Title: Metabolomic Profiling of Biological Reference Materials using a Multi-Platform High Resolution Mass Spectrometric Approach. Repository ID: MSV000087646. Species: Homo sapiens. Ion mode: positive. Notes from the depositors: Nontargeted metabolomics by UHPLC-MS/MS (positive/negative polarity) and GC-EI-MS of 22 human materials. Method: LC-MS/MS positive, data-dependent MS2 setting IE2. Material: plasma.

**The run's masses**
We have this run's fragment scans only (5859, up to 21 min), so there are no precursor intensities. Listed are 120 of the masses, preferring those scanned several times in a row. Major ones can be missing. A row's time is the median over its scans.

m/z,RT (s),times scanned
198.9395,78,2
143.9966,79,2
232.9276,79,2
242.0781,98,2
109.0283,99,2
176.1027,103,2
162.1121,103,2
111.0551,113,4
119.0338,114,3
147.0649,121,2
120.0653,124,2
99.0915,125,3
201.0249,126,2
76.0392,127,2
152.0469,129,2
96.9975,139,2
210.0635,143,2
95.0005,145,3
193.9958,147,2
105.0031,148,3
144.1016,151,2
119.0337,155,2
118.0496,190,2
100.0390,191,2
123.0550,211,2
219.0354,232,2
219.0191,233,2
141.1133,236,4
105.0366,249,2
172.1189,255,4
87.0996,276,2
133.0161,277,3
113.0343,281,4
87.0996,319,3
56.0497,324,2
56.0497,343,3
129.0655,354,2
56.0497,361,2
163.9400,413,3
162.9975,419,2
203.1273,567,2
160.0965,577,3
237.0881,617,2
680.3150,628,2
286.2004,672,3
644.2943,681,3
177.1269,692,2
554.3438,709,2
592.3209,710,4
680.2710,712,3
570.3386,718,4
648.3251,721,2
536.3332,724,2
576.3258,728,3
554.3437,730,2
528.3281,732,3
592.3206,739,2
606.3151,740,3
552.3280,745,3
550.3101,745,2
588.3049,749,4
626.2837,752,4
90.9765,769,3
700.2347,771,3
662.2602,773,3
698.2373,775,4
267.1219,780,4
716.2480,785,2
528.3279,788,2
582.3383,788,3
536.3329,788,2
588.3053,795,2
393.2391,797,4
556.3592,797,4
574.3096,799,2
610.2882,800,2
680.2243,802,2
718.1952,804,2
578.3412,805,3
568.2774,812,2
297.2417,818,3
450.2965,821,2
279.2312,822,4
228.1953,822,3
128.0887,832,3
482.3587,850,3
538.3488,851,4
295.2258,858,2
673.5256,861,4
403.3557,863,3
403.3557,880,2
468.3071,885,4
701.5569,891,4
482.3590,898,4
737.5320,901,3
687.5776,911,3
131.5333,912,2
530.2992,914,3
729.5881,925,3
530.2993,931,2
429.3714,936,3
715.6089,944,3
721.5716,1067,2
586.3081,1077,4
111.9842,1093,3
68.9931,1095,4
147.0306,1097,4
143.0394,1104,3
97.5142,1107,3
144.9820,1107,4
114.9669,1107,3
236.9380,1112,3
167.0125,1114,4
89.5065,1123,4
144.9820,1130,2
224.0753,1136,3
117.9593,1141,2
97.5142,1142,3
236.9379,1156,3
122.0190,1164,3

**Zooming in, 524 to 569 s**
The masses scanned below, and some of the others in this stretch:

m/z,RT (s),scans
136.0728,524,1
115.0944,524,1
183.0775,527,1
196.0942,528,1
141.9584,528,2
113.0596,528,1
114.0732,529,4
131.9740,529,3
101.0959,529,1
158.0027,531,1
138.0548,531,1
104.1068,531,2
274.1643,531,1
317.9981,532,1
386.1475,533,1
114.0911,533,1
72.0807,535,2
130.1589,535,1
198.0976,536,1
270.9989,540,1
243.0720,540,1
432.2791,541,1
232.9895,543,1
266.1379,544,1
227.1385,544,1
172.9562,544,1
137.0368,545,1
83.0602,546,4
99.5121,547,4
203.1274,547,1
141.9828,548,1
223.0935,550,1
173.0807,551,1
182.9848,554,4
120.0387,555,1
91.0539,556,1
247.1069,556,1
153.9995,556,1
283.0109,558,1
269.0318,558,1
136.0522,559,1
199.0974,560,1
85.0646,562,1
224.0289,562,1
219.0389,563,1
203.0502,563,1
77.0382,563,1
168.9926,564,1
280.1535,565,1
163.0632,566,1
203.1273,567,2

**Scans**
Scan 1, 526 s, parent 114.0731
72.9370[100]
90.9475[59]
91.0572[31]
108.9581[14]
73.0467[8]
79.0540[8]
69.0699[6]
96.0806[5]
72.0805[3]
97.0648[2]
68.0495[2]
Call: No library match. No confident formula.

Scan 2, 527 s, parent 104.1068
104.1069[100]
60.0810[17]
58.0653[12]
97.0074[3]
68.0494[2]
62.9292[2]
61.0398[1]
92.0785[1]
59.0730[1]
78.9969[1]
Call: Likely Choline, C[N+](C)(C)CCO (C5H14NO, [M]+). Confidence 0.71.
Possible structures for C5H14NO [M]+ (probability):
Choline, C[N+](C)(C)CCO: 0.71
something else: 0.29
Peaks:
58.0653 = C3H8N+ dimethyliminium
60.0810 = C3H10N+ protonated trimethylamine
104.1069 = C5H14NO+ precursor

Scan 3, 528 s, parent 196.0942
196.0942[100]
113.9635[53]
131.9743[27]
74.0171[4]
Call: Likely inorganic or metal-containing ion. This scan alone may not settle the call. Confidence 0.78.

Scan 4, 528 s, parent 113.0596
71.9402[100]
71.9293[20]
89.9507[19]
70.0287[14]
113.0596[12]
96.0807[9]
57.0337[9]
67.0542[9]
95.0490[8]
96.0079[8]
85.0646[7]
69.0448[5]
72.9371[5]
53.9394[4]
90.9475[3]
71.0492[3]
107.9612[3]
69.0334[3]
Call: C6H9O2+; most likely C6H8O2 as [M+H]+. No structure assigned. Some main peaks are unassigned, so the spectrum may be mixed.

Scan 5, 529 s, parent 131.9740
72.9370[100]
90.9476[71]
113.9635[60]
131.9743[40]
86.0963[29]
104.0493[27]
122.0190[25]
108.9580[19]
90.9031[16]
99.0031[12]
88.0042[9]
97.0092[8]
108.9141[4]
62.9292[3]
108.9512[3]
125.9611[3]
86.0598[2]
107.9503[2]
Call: Likely inorganic or metal-containing ion. Confidence 0.80.

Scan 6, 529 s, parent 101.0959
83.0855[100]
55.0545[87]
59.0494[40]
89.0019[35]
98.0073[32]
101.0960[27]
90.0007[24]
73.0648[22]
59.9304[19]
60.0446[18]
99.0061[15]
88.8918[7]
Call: C6H13O+; most likely C6H12O as [M+H]+. No structure assigned. This scan alone may not settle the call. Confidence 0.84.
Possible structures for C6H12O [M+H]+ (probability):
Ethyl isopropyl ketone, CCC(=O)C(C)C: 0.11
Methyl isobutyl ketone, CC(=O)CC(C)C: 0.03
something else: 0.86
Peaks:
55.0545 = C4H7+ loss of C2H6O
59.0494 = C3H7O+ loss of C3H6
73.0648 = C4H9O+ loss of C2H4
83.0855 = C6H11+ loss of H2O
101.0960 = C6H13O+ precursor

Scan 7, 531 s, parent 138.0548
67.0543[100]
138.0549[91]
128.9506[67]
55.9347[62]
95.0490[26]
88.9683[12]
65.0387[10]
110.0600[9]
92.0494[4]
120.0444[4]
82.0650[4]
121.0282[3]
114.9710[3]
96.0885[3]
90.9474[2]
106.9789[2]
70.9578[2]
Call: Ion formula C7H8NO2+; adduct and structure open. Possibly formed in the source.

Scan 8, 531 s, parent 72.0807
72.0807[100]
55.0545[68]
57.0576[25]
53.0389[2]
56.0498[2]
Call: C4H10N+; most likely C4H9N as [M+H]+. No structure assigned. Confidence 0.92.
Possible structures (probability):
Pyrrolidine, C1CCNC1 as [M+H]+: 0.38
1-amino-2-methylpropan-2-ol, CC(C)(O)CN as [M+H-H2O]+: 0.05
something else: 0.57
Peaks:
55.0545 = C4H7+ loss of NH3
72.0807 = C4H10N+ precursor

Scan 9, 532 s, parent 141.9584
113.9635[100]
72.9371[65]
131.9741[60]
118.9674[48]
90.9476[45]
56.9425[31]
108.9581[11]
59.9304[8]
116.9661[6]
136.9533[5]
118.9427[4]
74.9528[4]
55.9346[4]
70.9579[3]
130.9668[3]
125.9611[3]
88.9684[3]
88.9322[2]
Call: Likely inorganic or metal-containing ion. Confidence 0.80.

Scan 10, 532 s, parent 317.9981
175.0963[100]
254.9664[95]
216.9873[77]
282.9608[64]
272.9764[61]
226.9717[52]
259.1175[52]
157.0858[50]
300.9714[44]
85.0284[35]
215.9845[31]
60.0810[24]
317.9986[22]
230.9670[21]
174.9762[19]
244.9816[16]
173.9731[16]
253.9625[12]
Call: Likely inorganic or metal-containing ion. This scan alone may not settle the call. Confidence 0.78.

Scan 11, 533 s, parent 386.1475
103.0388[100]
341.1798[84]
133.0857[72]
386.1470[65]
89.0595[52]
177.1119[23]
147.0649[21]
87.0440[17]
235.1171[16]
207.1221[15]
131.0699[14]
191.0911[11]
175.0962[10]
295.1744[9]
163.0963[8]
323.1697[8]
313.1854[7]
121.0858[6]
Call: C17H25ClN3O5+; most likely C17H24ClN3O5 as [M+H]+. No structure assigned. Confidence 0.86. Class: Carboxylic acids and derivatives. This scan alone may not settle the call.
Possible structures for C17H24ClN3O5 [M+H]+ (probability):
CC(N)C(=O)NC(C(=O)NC(Cc1ccc(O)c(Cl)c1)C(=O)O)C(C)C (in silico): 0.17
something else: 0.83
Peaks:
87.0440 = C4H7O2+
103.0388 = C4H7O3+
121.0858 = C5H13O3+
131.0699 = C6H11O3+
147.0649 = C6H11O4+
163.0963 = C7H15O4+
175.0962 = C8H15O4+
191.0911 = C8H15O5+ loss of C9H10ClN3
207.1221 = C9H19O5+ loss of C8H6ClN3
386.1470 = C17H25ClN3O5+ precursor

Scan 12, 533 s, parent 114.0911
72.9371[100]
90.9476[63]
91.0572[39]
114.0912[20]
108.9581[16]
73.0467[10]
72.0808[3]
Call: Ion formula C6H12NO+; adduct and structure open. Another ion of the same compound would help confirm this. Some main peaks are unassigned, so the spectrum may be mixed.

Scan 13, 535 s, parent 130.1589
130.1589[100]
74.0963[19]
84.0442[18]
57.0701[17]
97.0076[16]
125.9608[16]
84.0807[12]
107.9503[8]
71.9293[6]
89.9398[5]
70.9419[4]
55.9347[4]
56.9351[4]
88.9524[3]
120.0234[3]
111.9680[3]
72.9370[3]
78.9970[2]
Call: Ion formula probably C8H20N+.

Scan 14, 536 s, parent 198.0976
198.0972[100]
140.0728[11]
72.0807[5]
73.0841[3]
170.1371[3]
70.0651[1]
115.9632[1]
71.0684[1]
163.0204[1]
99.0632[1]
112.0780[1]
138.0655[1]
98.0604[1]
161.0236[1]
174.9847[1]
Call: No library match. No confident formula. Fragments with one fitting formula: 138.0655 C6H8N3O+.

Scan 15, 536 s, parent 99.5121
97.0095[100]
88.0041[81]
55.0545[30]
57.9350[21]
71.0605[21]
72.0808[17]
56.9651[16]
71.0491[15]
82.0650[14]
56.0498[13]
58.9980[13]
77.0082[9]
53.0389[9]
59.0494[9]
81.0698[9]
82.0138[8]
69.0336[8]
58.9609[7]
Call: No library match. No confident formula.

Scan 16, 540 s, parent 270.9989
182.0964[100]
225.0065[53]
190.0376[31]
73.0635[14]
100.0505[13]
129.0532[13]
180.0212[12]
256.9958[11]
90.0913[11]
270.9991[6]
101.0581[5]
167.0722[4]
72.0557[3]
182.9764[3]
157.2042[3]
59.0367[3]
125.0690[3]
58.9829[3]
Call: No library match. No confident formula.

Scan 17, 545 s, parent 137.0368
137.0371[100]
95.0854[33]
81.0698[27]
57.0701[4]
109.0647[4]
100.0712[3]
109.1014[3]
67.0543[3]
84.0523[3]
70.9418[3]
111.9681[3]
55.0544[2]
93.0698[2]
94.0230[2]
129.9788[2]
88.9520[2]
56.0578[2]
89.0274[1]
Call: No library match. No confident formula. Mass differences fit HPO3 to 57.0701. Fragments with one fitting formula: 57.0701 C4H9+, 55.0544 C4H7+.

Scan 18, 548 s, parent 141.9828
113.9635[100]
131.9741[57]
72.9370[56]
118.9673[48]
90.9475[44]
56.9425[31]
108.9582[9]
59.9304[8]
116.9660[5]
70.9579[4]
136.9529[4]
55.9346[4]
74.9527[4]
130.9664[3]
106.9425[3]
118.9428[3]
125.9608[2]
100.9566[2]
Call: Likely inorganic or metal-containing ion. Confidence 0.80.

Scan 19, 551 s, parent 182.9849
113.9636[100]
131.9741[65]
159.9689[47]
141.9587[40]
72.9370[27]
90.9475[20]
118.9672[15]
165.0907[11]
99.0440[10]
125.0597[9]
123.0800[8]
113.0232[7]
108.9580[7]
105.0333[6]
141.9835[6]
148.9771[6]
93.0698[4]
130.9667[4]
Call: Likely inorganic or metal-containing ion. Confidence 0.80.

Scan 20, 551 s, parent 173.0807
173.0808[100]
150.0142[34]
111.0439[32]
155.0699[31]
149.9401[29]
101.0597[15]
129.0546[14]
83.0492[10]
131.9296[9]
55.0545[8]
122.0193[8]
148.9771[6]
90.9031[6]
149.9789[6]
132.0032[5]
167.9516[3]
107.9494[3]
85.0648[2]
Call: Ion formula C8H13O4+; adduct and structure open. Confidence 0.95.
Possible structures (probability):
1,4-dioxecane-5,10-dione, O=C1CCCCC(=O)OCCO1 as [M+H]+: 0.26
6-(2-hydroxyethoxy)-6-oxohexanoic acid, O=C(O)CCCCC(=O)OCCO as [M+H-H2O]+: 0.06
something else: 0.68
Peaks:
55.0545 = C4H7+ loss of C4H6O4
83.0492 = C5H7O+ loss of C3H6O3
85.0648 = C5H9O+ loss of C3H4O3
101.0597 = C5H9O2+ loss of C3H4O2
111.0439 = C6H7O2+ loss of C2H6O2
129.0546 = C6H9O3+ loss of C2H4O
155.0699 = C8H11O3+ loss of H2O
173.0808 = C8H13O4+ precursor

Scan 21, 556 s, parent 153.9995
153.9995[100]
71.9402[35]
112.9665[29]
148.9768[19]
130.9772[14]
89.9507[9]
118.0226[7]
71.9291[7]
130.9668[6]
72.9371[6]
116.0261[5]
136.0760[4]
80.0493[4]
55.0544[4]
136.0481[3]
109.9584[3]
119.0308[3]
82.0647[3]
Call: Likely inorganic or metal-containing ion. Confidence 0.65.

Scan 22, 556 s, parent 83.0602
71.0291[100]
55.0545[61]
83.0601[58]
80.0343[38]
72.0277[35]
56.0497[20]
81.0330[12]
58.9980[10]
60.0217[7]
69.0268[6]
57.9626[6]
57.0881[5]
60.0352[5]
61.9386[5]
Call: C4H7N2+; most likely C4H6N2 as [M+H]+. No structure assigned. Some main peaks are unassigned, so the spectrum may be mixed.

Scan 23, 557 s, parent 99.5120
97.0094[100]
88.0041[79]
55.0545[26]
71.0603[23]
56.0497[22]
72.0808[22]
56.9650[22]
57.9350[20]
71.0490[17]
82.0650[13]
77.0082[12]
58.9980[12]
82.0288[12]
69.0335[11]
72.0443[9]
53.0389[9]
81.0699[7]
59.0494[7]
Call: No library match. No confident formula.

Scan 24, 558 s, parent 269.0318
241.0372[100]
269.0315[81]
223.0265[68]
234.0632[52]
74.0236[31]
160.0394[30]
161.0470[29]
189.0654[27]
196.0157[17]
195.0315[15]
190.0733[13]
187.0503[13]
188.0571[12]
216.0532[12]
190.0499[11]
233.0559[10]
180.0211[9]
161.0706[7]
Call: Ion formula C11H10ClN2O4+; adduct and structure open. Confidence 0.99.
Peaks:
74.0236 = C2H4NO2+ loss of C9H6ClNO2
160.0394 = C9H6NO2+ loss of C2H4ClNO2
161.0706 = C9H9N2O+ loss of C2HClO3
180.0211 = C9H7ClNO+ loss of C2H3NO3
187.0503 = C10H7N2O2+ loss of CH3ClO2
188.0571 = C10H8N2O2+•
189.0654 = C10H9N2O2+ loss of CHClO2
190.0499 = C10H8NO3+ loss of CH2ClNO
190.0733 = C10H10N2O2+•
195.0315 = C9H8ClN2O+ loss of C2H2O3
196.0157 = C9H7ClNO2+ loss of C2H3NO2
216.0532 = C11H8N2O3+•
223.0265 = C10H8ClN2O2+ loss of CH2O2
233.0559 = C11H9N2O4+ loss of HCl
234.0632 = C11H10N2O4+•
241.0372 = C10H10ClN2O3+ loss of CO
269.0315 = C11H10ClN2O4+ precursor

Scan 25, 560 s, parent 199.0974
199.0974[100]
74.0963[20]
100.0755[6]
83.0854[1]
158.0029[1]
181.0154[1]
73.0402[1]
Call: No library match. No confident formula. Fragments with one fitting formula: 83.0854 C6H11+.

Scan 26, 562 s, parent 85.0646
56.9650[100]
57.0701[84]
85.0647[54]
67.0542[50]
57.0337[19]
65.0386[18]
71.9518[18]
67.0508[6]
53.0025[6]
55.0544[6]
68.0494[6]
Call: C5H9O+; most likely C5H8O as [M+H]+. No structure assigned. Confidence 0.71.
Possible structures for C5H8O [M+H]+ (probability):
Ethyl vinyl ketone, C=CC(=O)CC: 0.19
4-pentenal, C=CCCC=O: 0.04
pent-3-en-2-one, CC=CC(C)=O: 0.04
something else: 0.73
Peaks:
55.0544 = C4H7+ loss of CH2O
57.0337 = C3H5O+ loss of C2H4
57.0701 = C4H9+ loss of CO
67.0542 = C5H7+ loss of H2O
85.0647 = C5H9O+ precursor

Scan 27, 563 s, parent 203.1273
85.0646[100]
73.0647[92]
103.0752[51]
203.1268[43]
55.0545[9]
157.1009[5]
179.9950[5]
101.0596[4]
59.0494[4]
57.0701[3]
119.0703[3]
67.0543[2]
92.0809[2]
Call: Ion formula C10H19O4+; adduct and structure open. Confidence 1.00.
Possible structures for C10H18O4 [M+H]+ (probability):
1,4-Butanediol diglycidyl ether, C(CCOCC1CO1)COCC1CO1: 0.18
something else: 0.82
Peaks:
55.0545 = C4H7+ loss of C6H12O4
73.0647 = C4H9O+ loss of C6H10O3
85.0646 = C5H9O+ loss of C5H10O3
103.0752 = C5H11O2+ loss of C5H8O2
203.1268 = C10H19O4+ precursor

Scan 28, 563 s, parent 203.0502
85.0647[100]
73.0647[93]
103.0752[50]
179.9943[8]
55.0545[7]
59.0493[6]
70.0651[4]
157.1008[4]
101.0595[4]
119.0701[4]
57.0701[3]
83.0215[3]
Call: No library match. No confident formula. Fragments with one fitting formula: 103.0752 C5H11O2+, 85.0647 C5H9O+, 73.0647 C4H9O+, 59.0493 C3H7O+, 55.0545 C4H7+.

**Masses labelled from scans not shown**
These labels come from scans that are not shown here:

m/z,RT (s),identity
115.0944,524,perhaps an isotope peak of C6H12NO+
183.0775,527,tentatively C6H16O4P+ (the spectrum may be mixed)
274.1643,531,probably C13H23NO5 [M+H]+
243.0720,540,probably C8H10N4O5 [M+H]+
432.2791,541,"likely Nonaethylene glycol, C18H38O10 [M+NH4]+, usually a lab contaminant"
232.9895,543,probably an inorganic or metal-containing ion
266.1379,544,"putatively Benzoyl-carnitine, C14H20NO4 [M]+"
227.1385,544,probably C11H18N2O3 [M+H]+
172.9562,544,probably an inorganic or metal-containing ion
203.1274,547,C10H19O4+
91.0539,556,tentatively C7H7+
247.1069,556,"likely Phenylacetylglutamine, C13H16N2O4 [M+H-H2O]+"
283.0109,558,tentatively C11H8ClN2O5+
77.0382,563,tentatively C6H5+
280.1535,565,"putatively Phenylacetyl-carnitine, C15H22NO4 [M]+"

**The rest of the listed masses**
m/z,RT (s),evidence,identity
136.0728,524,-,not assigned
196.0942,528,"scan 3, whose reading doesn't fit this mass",not assigned
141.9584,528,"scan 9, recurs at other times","probably an inorganic or metal-containing ion (perhaps background, or a peak's tail)"
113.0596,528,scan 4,probably C6H8O2 [M+H]+ (the spectrum may be mixed)
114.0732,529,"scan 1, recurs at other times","not assigned (perhaps background, or a peak's tail)"
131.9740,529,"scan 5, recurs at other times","probably an inorganic or metal-containing ion (perhaps background, or a peak's tail)"
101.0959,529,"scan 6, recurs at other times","probably C6H12O [M+H]+ (perhaps background, or a peak's tail)"
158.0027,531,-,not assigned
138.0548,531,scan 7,probably C7H8NO2+
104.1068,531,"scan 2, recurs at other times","likely Choline, C5H14NO [M]+ (perhaps background, or a peak's tail)"
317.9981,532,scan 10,probably an inorganic or metal-containing ion
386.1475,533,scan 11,probably C17H24ClN3O5 [M+H]+
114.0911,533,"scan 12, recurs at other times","probably C6H12NO+ (the spectrum may be mixed) (perhaps background, or a peak's tail)"
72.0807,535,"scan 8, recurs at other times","probably C4H9N [M+H]+ (perhaps background, or a peak's tail)"
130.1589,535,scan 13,tentatively C8H20N+
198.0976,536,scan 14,not assigned
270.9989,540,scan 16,not assigned
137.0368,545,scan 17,not assigned
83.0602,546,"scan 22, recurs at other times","probably C4H6N2 [M+H]+ (the spectrum may be mixed) (perhaps background, or a peak's tail)"
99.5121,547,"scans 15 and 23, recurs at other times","not assigned (perhaps background, or a peak's tail)"
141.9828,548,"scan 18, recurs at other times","probably an inorganic or metal-containing ion (perhaps background, or a peak's tail)"
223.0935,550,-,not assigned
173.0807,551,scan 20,C8H13O4+
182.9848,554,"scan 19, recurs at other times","probably an inorganic or metal-containing ion (perhaps background, or a peak's tail)"
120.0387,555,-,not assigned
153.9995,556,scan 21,probably an inorganic or metal-containing ion
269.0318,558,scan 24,C11H10ClN2O4+
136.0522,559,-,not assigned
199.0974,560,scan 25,not assigned
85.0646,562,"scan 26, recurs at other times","probably C5H8O [M+H]+ (perhaps background, or a peak's tail)"
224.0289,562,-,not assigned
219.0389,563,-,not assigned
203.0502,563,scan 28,not assigned
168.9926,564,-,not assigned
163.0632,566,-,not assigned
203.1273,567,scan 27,C10H19O4+